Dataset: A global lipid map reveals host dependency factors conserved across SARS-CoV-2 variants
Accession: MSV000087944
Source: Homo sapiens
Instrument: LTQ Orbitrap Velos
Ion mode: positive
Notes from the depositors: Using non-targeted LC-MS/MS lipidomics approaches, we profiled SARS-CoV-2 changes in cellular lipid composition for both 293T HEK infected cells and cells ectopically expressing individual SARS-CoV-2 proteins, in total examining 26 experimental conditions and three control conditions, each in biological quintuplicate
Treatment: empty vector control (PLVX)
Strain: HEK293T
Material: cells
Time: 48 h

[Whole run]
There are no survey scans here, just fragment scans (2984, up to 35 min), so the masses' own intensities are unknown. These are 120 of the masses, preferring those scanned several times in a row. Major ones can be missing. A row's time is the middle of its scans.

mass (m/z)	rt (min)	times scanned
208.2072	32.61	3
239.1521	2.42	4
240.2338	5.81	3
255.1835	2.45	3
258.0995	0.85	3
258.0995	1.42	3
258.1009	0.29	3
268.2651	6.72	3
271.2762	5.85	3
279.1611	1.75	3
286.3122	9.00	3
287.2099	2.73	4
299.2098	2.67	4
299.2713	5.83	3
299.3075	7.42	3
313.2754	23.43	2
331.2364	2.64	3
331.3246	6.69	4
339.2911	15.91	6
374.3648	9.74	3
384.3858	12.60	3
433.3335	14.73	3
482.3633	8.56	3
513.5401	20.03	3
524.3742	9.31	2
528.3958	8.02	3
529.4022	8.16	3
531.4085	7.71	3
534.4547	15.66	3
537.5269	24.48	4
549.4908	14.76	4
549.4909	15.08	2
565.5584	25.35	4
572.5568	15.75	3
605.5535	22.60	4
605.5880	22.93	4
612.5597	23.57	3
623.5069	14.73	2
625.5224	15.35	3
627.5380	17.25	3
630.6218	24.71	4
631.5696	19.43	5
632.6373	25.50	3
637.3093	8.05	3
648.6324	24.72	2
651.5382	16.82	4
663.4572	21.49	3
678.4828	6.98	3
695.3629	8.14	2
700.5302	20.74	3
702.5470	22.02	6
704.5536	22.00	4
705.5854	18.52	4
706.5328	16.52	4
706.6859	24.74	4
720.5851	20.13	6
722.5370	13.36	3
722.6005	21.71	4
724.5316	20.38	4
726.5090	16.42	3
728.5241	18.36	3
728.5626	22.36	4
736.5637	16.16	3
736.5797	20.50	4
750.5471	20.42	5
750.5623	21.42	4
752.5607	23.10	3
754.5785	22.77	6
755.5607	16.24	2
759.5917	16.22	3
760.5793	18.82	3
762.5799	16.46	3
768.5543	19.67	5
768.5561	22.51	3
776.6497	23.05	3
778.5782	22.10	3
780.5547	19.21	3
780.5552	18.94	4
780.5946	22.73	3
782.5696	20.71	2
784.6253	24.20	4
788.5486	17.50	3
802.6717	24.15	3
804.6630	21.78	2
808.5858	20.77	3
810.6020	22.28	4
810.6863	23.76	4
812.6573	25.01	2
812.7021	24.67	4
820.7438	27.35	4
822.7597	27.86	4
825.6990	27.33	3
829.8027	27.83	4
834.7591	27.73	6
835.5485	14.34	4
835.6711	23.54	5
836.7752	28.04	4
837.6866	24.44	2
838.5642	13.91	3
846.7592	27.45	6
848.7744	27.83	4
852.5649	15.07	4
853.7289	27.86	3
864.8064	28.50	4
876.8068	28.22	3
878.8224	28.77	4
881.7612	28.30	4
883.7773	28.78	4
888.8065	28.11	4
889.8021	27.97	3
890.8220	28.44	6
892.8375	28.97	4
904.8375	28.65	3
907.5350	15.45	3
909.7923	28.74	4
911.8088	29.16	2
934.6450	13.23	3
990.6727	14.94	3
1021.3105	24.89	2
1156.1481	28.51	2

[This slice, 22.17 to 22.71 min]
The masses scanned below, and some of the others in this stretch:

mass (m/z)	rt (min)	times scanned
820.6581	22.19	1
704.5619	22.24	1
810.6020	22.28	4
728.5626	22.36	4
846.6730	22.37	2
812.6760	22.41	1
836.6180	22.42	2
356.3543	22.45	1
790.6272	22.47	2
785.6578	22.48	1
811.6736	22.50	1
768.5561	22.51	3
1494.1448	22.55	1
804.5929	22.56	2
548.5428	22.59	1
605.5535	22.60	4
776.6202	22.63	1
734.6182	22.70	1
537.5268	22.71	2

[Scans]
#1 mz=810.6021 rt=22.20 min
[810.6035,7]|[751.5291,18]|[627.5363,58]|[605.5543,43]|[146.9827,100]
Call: Ion formula C44H86NNaO8P+; adduct and structure open. A better scan would help confirm this.
Peak assignments: 810.6035 C44H86NNaO8P+ (precursor) | 751.5291 C41H77NaO8P+ | 605.5543 C39H73O4+ | 146.9827 C2H5NaO4P+

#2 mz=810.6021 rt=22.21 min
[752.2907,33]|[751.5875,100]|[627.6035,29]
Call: Ion formula C44H86NNaO8P+; adduct and structure open. A better scan would help confirm this.

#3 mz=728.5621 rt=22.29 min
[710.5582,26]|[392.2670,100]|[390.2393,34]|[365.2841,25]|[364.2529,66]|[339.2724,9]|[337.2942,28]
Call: Tentative composition C41H79NO7P+. A better scan would help confirm this.

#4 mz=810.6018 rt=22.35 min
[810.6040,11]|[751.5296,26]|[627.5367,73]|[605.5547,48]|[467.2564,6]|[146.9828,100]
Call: Tentative composition C44H86NNaO8P+. A better scan would help confirm this.
Peak assignments: 810.6040 C44H86NNaO8P+ (precursor) | 751.5296 C41H77NaO8P+ | 605.5547 C39H73O4+ | 467.2564 C23H41NaO6P+ | 146.9828 C2H5NaO4P+

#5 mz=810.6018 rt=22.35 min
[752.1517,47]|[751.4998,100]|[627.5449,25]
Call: Tentative composition C44H86NNaO8P+. A better scan would help confirm this. Some main peaks are unassigned, so the spectrum may be mixed.

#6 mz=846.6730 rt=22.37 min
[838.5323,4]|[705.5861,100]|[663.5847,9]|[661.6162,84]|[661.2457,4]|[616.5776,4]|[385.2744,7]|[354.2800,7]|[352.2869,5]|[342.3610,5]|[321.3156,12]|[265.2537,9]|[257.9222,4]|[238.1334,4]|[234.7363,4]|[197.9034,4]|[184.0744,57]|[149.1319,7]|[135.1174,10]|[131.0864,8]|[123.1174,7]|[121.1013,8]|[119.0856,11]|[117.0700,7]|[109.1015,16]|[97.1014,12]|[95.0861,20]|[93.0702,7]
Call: Fragments with one fitting formula: 135.1174 C10H15+, 131.0864 C10H11+, 123.1174 C9H15+, 117.0700 C9H9+, 109.1015 C8H13+, 97.1014 C7H13+, 95.0861 C7H11+, 93.0702 C7H9+.

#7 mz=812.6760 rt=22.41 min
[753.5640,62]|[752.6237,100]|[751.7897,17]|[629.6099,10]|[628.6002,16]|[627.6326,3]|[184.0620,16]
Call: Probably SM 42:3;O2, C47H91N2O6P, as [M+H]+. The selected precursor is its M+1 isotope peak.

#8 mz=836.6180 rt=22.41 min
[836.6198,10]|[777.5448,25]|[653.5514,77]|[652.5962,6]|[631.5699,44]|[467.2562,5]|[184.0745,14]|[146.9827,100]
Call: Ion C46H88NNaO8P+, likely [M+Na]+ of C46H88NO8P; structure open. Class: Glycerophospholipids. A better scan would help confirm this.
Peak assignments: 836.6198 C46H88NNaO8P+ (precursor) | 777.5448 C43H79NaO8P+ | 631.5699 C41H75O4+ | 467.2562 C23H41NaO6P+ | 146.9827 C2H5NaO4P+

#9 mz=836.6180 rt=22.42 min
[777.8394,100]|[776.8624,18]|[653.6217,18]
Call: Tentative composition C46H88NNaO8P+. A better scan would help confirm this. Some main peaks are unassigned, so the spectrum may be mixed.

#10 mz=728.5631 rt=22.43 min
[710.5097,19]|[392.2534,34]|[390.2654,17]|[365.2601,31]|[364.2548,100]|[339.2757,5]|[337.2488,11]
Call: Tentative composition C41H79NO7P+.
Peak assignments: 390.2654 C23H36NO4+

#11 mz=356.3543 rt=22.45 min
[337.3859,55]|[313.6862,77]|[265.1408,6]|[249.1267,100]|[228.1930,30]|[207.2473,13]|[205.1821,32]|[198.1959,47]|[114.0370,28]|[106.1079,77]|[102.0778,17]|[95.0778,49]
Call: Ion formula C22H46NO2+; adduct and structure open.

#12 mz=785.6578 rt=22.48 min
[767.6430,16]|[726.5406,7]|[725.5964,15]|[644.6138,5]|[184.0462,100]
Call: Tentative composition C45H90N2O6P+. A better scan would help confirm this.

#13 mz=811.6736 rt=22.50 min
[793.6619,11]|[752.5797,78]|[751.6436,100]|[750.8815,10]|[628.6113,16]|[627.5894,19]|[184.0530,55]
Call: Probably SM 42:3;O2, C47H91N2O6P, as [M+H]+. A better scan would help confirm this.
Peak assignments: 793.6619 C47H90N2O5P+ | 751.6436 C46H88O5P+

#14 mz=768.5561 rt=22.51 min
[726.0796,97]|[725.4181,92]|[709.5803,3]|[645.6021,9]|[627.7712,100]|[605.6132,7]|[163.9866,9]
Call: Tentative composition C41H80NNaO8P+. Some main peaks are unassigned, so the spectrum may be mixed.

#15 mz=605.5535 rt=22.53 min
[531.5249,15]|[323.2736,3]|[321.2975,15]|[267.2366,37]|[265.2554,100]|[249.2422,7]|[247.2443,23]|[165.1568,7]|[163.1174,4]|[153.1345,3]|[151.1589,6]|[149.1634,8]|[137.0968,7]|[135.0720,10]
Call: Tentative composition C39H73O4+. Some main peaks are unassigned, so the spectrum may be mixed.

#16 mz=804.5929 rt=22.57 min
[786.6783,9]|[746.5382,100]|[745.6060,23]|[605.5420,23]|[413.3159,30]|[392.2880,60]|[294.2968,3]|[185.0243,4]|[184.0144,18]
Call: Tentative composition C47H83NO7P+. A better scan would help confirm this. Some main peaks are unassigned, so the spectrum may be mixed.

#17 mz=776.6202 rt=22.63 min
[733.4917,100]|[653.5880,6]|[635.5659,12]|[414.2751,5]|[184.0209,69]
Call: Tentative composition C43H87NO8P+. A better scan would help confirm this. Some main peaks are unassigned, so the spectrum may be mixed.

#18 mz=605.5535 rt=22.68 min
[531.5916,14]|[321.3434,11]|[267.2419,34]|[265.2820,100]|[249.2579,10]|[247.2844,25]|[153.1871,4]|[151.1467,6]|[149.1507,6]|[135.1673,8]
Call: Tentative composition C39H73O4+. Some main peaks are unassigned, so the spectrum may be mixed.

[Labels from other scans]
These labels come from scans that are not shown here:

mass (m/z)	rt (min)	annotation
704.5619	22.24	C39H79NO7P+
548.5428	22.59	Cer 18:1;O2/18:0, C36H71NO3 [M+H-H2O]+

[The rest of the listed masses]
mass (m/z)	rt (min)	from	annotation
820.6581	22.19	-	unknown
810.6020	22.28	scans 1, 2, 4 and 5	probably C44H86NNaO8P+
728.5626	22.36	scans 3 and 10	tentatively C41H79NO7P+
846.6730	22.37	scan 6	unknown
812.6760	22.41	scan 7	perhaps an isotope peak of C47H92N2O6P+
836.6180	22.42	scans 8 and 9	probably C46H88NO8P [M+Na]+
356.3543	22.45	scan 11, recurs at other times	probably C22H46NO2+ (perhaps background, or a peak's tail)
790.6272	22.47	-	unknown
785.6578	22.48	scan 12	tentatively C45H90N2O6P+
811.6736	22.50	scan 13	likely SM 42:3;O2, C47H91N2O6P [M+H]+
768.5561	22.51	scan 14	tentatively C41H80NNaO8P+ (the spectrum may be mixed)
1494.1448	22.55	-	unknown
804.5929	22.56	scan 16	tentatively C47H83NO7P+ (the spectrum may be mixed)
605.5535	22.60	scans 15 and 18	tentatively C39H73O4+ (the spectrum may be mixed)
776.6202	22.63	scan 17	tentatively C43H87NO8P+ (the spectrum may be mixed)
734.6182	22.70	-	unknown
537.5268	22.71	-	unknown